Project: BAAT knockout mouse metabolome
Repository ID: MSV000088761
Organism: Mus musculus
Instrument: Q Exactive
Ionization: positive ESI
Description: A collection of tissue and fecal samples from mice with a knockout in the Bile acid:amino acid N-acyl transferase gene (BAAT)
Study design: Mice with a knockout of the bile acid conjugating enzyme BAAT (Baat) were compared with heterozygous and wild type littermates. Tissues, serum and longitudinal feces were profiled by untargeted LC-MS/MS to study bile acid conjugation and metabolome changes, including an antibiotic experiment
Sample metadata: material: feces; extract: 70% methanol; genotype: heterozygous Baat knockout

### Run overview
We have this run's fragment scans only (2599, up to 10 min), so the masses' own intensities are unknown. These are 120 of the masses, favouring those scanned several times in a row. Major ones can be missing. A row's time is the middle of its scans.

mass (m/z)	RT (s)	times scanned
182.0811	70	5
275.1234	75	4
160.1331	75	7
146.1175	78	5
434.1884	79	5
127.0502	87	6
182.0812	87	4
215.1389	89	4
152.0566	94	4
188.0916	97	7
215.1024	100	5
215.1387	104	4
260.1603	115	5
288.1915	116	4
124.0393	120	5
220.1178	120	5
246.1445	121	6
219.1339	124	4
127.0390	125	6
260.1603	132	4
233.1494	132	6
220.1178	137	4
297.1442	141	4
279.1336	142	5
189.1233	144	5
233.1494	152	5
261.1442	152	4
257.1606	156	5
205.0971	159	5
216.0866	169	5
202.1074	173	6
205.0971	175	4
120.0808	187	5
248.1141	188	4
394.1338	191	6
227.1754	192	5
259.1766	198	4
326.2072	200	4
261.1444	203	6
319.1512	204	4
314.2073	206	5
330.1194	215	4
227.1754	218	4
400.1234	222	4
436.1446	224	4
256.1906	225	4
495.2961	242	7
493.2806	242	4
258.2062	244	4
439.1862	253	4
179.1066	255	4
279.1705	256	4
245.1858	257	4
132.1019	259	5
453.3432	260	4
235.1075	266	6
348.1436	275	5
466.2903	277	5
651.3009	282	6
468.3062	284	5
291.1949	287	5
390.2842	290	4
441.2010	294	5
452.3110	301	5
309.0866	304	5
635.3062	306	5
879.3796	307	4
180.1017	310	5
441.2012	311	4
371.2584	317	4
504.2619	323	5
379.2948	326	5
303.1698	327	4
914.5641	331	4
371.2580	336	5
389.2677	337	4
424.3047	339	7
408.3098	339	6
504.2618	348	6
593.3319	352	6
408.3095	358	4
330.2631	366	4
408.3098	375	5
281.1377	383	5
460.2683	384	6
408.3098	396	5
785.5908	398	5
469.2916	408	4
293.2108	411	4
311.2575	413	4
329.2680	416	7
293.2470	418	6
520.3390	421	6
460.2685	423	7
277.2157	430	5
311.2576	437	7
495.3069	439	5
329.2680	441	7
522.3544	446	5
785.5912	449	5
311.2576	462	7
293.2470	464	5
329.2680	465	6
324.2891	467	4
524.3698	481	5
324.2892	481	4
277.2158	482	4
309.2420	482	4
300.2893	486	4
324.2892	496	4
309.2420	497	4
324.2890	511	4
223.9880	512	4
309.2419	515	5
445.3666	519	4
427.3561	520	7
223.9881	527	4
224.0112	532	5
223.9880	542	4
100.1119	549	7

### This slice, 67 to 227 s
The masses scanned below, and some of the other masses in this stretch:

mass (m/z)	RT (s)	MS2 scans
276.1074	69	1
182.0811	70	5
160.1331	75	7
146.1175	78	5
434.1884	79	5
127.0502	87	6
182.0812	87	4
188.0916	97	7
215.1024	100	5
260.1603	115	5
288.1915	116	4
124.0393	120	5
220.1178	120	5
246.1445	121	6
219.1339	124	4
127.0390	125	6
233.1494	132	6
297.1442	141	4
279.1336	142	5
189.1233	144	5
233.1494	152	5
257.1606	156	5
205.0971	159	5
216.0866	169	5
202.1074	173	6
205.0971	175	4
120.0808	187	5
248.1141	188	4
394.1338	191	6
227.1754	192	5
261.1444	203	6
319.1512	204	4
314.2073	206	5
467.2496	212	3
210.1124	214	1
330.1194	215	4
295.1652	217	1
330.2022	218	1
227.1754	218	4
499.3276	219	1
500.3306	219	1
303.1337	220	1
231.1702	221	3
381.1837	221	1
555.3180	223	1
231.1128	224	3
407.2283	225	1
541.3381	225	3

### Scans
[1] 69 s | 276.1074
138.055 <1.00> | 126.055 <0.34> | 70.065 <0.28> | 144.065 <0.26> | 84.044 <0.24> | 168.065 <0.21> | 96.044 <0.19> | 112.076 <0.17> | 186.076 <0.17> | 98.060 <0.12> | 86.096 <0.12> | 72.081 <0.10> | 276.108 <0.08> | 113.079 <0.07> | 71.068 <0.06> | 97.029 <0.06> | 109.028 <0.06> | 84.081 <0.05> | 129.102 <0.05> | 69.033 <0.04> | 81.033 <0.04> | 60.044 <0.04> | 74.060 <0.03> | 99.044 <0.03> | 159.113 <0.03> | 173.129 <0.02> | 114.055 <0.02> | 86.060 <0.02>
The ion is C11H18NO7+. Estimated probability 0.98. Likely class: Organooxygen compounds.
Peaks:
- 276.108: C11H18NO7+ (precursor)
- 186.076: C8H12NO4+ loss of C3H6O3
- 168.065: C8H10NO3+
- 144.065: C6H10NO3+
- 138.055: C7H8NO2+
- 126.055: C6H8NO2+
- 112.076: C6H10NO+
- 109.028: C6H5O2+
- 98.060: C5H8NO+
- 97.029: C5H5O2+
- 96.044: C5H6NO+
- 86.096: C5H12N+
- 84.081: C5H10N+
- 84.044: C4H6NO+
- 72.081: C4H10N+
- 70.065: C4H8N+
- 69.033: C4H5O+

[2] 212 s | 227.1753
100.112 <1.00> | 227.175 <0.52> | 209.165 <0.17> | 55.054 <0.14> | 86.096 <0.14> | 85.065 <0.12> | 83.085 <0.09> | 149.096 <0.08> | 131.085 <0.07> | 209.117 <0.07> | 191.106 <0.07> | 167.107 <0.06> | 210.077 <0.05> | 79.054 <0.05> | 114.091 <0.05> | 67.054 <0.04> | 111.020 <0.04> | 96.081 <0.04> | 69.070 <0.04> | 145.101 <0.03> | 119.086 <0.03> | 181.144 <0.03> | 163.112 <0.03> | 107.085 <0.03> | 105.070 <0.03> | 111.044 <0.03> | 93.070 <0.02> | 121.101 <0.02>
Ion formula probably C12H23N2O2+. Estimated probability 0.86.
Peaks:
- 227.175: C12H23N2O2+ (precursor)
- 209.165: C12H21N2O+ loss of H2O
- 167.107: C10H15O2+ loss of C2H8N2
- 149.096: C10H13O+
- 131.085: C10H11+
- 114.091: C6H12NO+
- 100.112: C6H14N+
- 86.096: C5H12N+
- 85.065: C5H9O+
- 83.085: C6H11+
- 79.054: C6H7+
- 55.054: C4H7+

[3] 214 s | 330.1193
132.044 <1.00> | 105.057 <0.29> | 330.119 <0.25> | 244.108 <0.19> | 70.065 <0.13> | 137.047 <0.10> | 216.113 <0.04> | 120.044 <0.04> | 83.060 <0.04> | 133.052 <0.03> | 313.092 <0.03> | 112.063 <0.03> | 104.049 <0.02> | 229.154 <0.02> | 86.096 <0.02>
Ion C15H16N5O4+, likely [M+H]+ of C15H15N5O4; structure open. Estimated probability 0.77.
Peaks:
- 330.119: C15H16N5O4+ (precursor)
- 244.108: C13H14N3O2+ loss of C2H2N2O2
- 216.113: C12H14N3O+
- 132.044: C8H6NO+
- 105.057: C7H7N+•
- 70.065: C4H8N+

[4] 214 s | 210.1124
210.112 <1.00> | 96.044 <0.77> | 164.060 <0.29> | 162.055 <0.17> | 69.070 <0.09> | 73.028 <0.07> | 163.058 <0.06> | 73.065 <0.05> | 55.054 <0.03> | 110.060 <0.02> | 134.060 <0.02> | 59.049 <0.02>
Ion formula probably C11H16NO3+. Estimated probability 0.76.
Ranked candidates for C11H15NO3 [M+H]+:
- 2-(3-hydroxypyridin-1-ium-1-yl)-4-methylpentanoate, CC(C)CC(C(=O)[O-])[n+]1cccc(O)c1 (14%)
- not listed (86%)
Peaks:
- 210.112: C11H16NO3+ (precursor)
- 162.055: C9H8NO2+
- 96.044: C5H6NO+
- 73.065: C4H9O+
- 73.028: C3H5O2+
- 69.070: C5H9+

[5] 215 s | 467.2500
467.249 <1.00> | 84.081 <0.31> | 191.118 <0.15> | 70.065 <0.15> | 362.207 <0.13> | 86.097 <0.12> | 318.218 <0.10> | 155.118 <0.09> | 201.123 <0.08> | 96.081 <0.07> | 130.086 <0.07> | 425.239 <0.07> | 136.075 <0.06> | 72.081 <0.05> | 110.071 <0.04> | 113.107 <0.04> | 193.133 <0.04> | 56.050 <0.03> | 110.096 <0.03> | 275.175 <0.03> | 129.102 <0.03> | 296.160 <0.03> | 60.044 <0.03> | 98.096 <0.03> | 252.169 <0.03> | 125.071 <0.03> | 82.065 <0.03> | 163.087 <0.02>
Ion formula probably C22H35N4O7+. Estimated probability 0.66.
Ranked candidates for C22H34N4O7 [M+H]+:
- CC(=O)NC(CCCCN=c1ccn(CCCCC(NC(C)=O)C(=O)O)c(C)c1O)C(=O)O (11%)
- not listed (89%)
Peaks:
- 467.249: C22H35N4O7+ (precursor)
- 425.239: C20H33N4O6+ loss of C2H2O
- 362.207: C19H28N3O4+
- 318.218: C18H28N3O2+
- 296.160: C14H22N3O4+
- 275.175: C16H23N2O2+
- 252.169: C13H22N3O2+
- 201.123: C9H17N2O3+
- 193.133: C11H17N2O+
- 191.118: C11H15N2O+
- 163.087: C9H11N2O+
- 155.118: C8H15N2O+
- 136.075: C8H10NO+
- 130.086: C6H12NO2+
- 129.102: C6H13N2O+
- 125.071: C6H9N2O+
- 113.107: C6H13N2+
- 110.096: C7H12N+
- 110.071: C5H8N3+
- 98.096: C6H12N+
- 96.081: C6H10N+
- 86.097: C5H12N+
- 84.081: C5H10N+
- 82.065: C5H8N+
- 72.081: C4H10N+
- 70.065: C4H8N+
- 60.044: C2H6NO+
- 56.050: C3H6N+

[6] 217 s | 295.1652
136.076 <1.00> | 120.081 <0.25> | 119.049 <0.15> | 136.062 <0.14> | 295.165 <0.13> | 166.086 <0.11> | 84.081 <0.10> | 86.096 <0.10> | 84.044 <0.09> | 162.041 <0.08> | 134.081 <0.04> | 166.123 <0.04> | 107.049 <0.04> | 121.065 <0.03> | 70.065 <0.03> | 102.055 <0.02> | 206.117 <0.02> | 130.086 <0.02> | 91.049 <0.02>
Ion C15H23N2O4+, likely [M+H]+ of C15H22N2O4; structure open. Estimated probability 0.99. Likely class: Carboxylic acids and derivatives.
Ranked candidates for C15H22N2O4 [M+H]+:
- H-Tyr-Leu-OH, CC(C)CC(NC(=O)C(N)Cc1ccc(O)cc1)C(=O)O (11%)
- H-Tyr-Ile-OH, CCC(C)C(NC(=O)C(N)Cc1ccc(O)cc1)C(=O)O (7%)
- not listed (82%)
Peaks:
- 295.165: C15H23N2O4+ (precursor)
- 166.086: C9H12NO2+
- 136.076: C8H10NO+
- 134.081: C5H12NO3+
- 120.081: C8H10N+
- 119.049: C8H7O+
- 86.096: C5H12N+
- 84.081: C5H10N+
- 84.044: C4H6NO+

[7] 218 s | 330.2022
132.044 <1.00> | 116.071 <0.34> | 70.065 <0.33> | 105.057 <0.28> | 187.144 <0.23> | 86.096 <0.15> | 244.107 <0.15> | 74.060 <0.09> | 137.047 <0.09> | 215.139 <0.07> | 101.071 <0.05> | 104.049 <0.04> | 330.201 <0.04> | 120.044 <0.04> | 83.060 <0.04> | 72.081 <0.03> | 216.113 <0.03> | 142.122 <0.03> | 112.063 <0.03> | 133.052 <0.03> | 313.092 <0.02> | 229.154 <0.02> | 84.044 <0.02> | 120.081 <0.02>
Ion C15H28N3O5+, likely [M+H]+ of C15H27N3O5; structure open. Estimated probability 0.95. Likely class: Carboxylic acids and derivatives.
Ranked candidates for C15H27N3O5 [M+H]+:
- Thr-Leu-Pro, CC(C)CC(NC(=O)C(N)C(C)O)C(=O)N1CCCC1C(=O)O (9%)
- Thr-Ile-Pro, CCC(C)C(NC(=O)C(N)C(C)O)C(=O)N1CCCC1C(=O)O (9%)
- not listed (82%)
Peaks:
- 330.201: C15H28N3O5+ (precursor)
- 215.139: C10H19N2O3+
- 187.144: C9H19N2O2+
- 132.044: C8H6NO+
- 116.071: C5H10NO2+
- 105.057: C7H7N+•
- 104.049: C7H6N+
- 101.071: C4H9N2O+
- 86.096: C5H12N+
- 74.060: C3H8NO+
- 70.065: C4H8N+

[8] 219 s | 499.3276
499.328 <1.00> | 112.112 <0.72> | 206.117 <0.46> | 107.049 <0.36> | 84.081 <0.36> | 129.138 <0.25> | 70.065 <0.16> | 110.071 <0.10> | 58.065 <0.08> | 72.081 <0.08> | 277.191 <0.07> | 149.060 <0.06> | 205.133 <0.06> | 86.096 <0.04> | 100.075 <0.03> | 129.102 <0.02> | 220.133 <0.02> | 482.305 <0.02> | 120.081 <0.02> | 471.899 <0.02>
Tentatively O=C(CCc1ccccc1O)NCCCNCCCCNCCCNC(=O)CCc1ccccc1O or a related isomer (C28H42N4O4, [M+H]+). Estimated probability 0.51.
Ranked candidates for C28H42N4O4 [M+H]+:
- O=C(CCc1ccccc1O)NCCCNCCCCNCCCNC(=O)CCc1ccccc1O (17%)
- NCCCNCCCCN(CCCNC(=O)CCc1ccc(O)cc1)C(=O)CCc1ccc(O)cc1 (in silico) (7%)
- O=C(CCc1ccc(O)cc1)NCCCNCCCCNCCCNC(=O)CCc1ccc(O)cc1 (4%)
- not listed (72%)
Peaks:
- 499.328: C28H43N4O4+ (precursor)
- 277.191: C16H25N2O2+
- 206.117: C12H16NO2+
- 205.133: C12H17N2O+
- 149.060: C9H9O2+
- 129.138: C7H17N2+
- 112.112: C7H14N+
- 110.071: C5H8N3+
- 107.049: C7H7O+
- 100.075: C5H10NO+
- 86.096: C5H12N+
- 84.081: C5H10N+
- 72.081: C4H10N+
- 70.065: C4H8N+
- 58.065: C3H8N+

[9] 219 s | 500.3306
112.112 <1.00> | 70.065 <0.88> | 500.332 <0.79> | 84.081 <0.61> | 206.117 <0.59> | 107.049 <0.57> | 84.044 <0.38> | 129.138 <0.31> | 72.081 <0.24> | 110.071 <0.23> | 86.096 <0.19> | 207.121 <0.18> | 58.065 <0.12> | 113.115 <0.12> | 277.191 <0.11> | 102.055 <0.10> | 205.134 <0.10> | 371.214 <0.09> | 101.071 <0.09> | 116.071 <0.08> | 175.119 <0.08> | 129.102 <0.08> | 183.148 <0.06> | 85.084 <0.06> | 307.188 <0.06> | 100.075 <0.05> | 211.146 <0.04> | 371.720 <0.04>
Ion C28H43N4O4+, likely [M+H]+ of C28H42N4O4; structure open. What was isolated is the M+1 isotope of that ion. Estimated probability 0.83.

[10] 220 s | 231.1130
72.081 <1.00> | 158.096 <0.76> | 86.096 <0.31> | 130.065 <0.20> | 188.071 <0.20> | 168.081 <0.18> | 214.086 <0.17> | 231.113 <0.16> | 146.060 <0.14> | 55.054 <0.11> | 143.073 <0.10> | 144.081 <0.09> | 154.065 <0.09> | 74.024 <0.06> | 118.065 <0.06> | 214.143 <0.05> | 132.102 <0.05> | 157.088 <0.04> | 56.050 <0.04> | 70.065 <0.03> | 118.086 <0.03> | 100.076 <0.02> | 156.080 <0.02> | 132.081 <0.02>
Likely Tetrahydroharman-3-carboxylic acid, CC1NC(C(=O)O)Cc2c1[nH]c1ccccc21 (C13H14N2O2, [M+H]+). Estimated probability 0.80. Likely class: Harmala alkaloids.
Ranked candidates for C13H14N2O2 [M+H]+:
- Tetrahydroharman-3-carboxylic acid, CC1NC(C(=O)O)Cc2c1[nH]c1ccccc21 (80%)
- CC1c2c([nH]c3ccccc23)CNC1C(=O)O (3%)
- not listed (17%)
Peaks:
- 231.113: C13H15N2O2+ (precursor)
- 214.086: C13H12NO2+ loss of NH3
- 188.071: C11H10NO2+ loss of C2H5N
- 168.081: C12H10N+ loss of CH5NO2
- 158.096: C11H12N+ loss of C2H3NO2
- 154.065: C11H8N+ loss of C2H7NO2
- 146.060: C9H8NO+ loss of C4H7NO
- 144.081: C10H10N+ loss of C3H5NO2
- 143.073: C10H9N+•
- 130.065: C9H8N+ indolylmethyl (quinolinium)
- 118.065: C8H8N+
- 74.024: C2H4NO2+
- 72.081: C4H10N+
- 56.050: C3H6N+
- 55.054: C4H7+

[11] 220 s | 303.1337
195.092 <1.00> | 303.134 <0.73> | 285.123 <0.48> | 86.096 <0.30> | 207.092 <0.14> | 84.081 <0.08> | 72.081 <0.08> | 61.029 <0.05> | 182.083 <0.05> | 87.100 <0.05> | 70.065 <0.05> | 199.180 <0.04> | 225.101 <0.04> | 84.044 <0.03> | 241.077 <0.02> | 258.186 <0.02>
Tentatively Aspergillspin B, OCC(O)C(O)CC(O)c1nccc2c1[nH]c1ccccc12 (C16H18N2O4, [M+H]+). Estimated probability 0.69. Likely class: Harmala alkaloids.
Ranked candidates for C16H18N2O4 [M+H]+:
- Aspergillspin B, OCC(O)C(O)CC(O)c1nccc2c1[nH]c1ccccc12 (69%)
- not listed (31%)
Peaks:
- 303.134: C16H19N2O4+ (precursor)
- 285.123: C16H17N2O3+ loss of H2O
- 207.092: C14H11N2+
- 195.092: C13H11N2+
- 86.096: C5H12N+
- 84.081: C5H10N+
- 72.081: C4H10N+
- 70.065: C4H8N+
- 61.029: C2H5O2+

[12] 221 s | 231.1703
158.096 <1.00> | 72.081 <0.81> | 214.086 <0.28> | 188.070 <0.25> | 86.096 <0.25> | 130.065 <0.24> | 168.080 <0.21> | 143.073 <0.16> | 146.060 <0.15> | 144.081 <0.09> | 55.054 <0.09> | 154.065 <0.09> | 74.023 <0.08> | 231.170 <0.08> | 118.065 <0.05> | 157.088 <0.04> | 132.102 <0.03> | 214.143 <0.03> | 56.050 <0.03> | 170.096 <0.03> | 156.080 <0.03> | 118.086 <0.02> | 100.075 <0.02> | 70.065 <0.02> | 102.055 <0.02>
The ion is C11H23N2O3+. Much of the strong signal is not assigned to this ion.

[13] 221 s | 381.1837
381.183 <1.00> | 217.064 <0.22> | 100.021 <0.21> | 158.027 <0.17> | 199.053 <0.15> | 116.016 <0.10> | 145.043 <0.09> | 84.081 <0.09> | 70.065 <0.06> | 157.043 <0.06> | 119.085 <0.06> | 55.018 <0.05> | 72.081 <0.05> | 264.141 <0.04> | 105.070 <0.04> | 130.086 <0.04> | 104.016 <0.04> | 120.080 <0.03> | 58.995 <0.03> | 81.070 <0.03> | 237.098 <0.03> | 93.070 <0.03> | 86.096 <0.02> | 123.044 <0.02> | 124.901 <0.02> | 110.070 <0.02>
Ion formula probably C18H26N3O6+. What was isolated is the M+1 isotope of that ion. Estimated probability 0.66.

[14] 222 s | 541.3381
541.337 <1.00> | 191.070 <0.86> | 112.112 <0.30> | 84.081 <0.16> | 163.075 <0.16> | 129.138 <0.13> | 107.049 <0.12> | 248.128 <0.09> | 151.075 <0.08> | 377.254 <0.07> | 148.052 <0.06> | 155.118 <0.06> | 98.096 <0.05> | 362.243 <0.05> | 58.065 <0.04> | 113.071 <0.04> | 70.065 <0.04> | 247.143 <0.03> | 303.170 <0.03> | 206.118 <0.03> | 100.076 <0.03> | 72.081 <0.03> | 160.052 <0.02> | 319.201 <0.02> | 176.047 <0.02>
Ion C30H45N4O5+, likely [M+H]+ of C30H44N4O5; structure open. Estimated probability 0.89.
Peaks:
- 541.337: C30H45N4O5+ (precursor)
- 377.254: C20H33N4O3+
- 362.243: C20H32N3O3+
- 248.128: C14H18NO3+
- 191.070: C11H11O3+
- 163.075: C10H11O2+
- 155.118: C8H15N2O+
- 151.075: C9H11O2+
- 129.138: C7H17N2+
- 113.071: C5H9N2O+
- 112.112: C7H14N+
- 107.049: C7H7O+
- 98.096: C6H12N+
- 84.081: C5H10N+
- 70.065: C4H8N+
- 58.065: C3H8N+

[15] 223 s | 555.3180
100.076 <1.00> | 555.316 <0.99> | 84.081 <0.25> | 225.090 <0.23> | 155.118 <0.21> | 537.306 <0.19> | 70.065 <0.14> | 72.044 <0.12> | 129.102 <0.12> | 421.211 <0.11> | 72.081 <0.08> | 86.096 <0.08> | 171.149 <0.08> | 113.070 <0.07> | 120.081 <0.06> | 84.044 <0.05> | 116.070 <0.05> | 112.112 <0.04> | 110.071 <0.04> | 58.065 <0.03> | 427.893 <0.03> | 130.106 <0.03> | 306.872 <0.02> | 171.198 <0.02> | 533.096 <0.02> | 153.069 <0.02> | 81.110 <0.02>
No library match. Ranked ion formulas (unconfirmed): C30H43N4O6+ 0.13. Small ions: 171.149 C9H19N2O+, 155.118 C8H15N2O+, 129.102 C6H13N2O+, 120.081 C8H10N+, 113.070 C5H9N2O+, 100.076 C5H10NO+, 86.096 C5H12N+, 84.081 C5H10N+, 72.081 C4H10N+, 72.044 C3H6NO+, 70.065 C4H8N+.

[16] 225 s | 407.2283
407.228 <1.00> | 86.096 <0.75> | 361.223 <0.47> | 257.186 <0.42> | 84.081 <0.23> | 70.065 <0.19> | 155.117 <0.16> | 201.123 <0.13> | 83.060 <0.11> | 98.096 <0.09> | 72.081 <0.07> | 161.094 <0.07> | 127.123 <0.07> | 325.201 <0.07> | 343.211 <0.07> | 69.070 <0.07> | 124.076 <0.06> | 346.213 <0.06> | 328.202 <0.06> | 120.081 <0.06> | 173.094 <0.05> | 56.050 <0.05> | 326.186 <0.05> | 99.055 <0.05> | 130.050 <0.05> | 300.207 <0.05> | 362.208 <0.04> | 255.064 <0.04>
Ion formula probably C20H31N4O5+. This spectrum alone may not be enough to confirm it. Estimated probability 0.57.
Ranked candidates for C20H30N4O5 [M+H]+:
- Ile-Gln-Phe, CCC(C)C(N)C(=O)NC(CCC(N)=O)C(=O)NC(Cc1ccccc1)C(=O)O (19%)
- Leu-Gln-Phe, CC(C)CC(N)C(=O)NC(CCC(N)=O)C(=O)NC(Cc1ccccc1)C(=O)O (6%)
- not listed (75%)
Peaks:
- 407.228: C20H31N4O5+ (precursor)
- 362.208: C19H28N3O4+ loss of CH3NO
- 361.223: C19H29N4O3+ loss of CH2O2
- 346.213: C19H28N3O3+ loss of CH3NO2
- 328.202: C19H26N3O2+ loss of CH5NO3
- 326.186: C19H24N3O2+
- 300.207: C18H26N3O+
- 257.186: C13H25N2O3+
- 201.123: C9H17N2O3+
- 155.117: C8H15N2O+
- 130.050: C5H8NO3+
- 127.123: C7H15N2+
- 124.076: C7H10NO+
- 120.081: C8H10N+
- 99.055: C4H7N2O+
- 98.096: C6H12N+
- 86.096: C5H12N+
- 84.081: C5H10N+
- 83.060: C4H7N2+
- 72.081: C4H10N+
- 70.065: C4H8N+
- 69.070: C5H9+
- 56.050: C3H6N+

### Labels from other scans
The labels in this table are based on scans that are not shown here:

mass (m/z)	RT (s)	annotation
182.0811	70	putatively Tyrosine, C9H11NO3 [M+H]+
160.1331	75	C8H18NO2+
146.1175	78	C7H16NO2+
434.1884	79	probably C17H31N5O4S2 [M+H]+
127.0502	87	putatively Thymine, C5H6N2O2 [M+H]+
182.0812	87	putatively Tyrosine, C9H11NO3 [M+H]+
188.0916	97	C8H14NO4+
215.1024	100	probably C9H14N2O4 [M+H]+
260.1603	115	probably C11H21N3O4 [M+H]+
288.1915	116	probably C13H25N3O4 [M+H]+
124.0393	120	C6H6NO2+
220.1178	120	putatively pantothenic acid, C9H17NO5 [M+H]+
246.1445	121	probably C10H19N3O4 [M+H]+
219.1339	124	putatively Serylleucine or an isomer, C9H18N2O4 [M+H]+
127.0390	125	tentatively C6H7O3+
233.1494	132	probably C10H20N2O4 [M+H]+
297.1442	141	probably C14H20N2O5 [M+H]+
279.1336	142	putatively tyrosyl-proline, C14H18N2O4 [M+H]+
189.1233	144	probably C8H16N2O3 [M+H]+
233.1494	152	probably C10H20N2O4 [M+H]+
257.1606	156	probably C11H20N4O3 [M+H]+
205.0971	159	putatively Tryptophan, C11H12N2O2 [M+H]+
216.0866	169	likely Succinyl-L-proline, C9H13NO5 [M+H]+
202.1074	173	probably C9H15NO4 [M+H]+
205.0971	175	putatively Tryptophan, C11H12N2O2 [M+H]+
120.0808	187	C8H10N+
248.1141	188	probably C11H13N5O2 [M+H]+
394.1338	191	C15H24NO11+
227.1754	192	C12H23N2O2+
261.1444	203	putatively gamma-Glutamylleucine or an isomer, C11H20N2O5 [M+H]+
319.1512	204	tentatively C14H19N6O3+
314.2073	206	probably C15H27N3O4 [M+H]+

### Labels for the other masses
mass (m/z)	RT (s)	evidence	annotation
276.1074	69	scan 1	C11H18NO7+
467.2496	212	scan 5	tentatively C22H35N4O7+
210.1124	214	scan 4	tentatively C11H16NO3+
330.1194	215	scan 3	probably C15H15N5O4 [M+H]+
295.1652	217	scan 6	probably C15H22N2O4 [M+H]+
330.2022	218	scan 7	probably C15H27N3O5 [M+H]+
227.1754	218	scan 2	tentatively C12H23N2O2+
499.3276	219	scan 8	tentatively O=C(CCc1ccccc1O)NCCCNCCCCNCCCNC(=O)CCc1ccccc1O or an isomer, C28H42N4O4 [M+H]+
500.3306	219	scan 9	perhaps an isotope peak of C28H43N4O4+
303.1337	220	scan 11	tentatively Aspergillspin B, C16H18N2O4 [M+H]+
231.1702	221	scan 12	probably C11H23N2O3+ (the spectrum may be mixed)
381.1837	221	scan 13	perhaps an isotope peak of C18H26N3O6+
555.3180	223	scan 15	unlabelled
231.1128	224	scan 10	likely Tetrahydroharman-3-carboxylic acid, C13H14N2O2 [M+H]+
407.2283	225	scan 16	tentatively C20H31N4O5+
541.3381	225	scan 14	probably C30H44N4O5 [M+H]+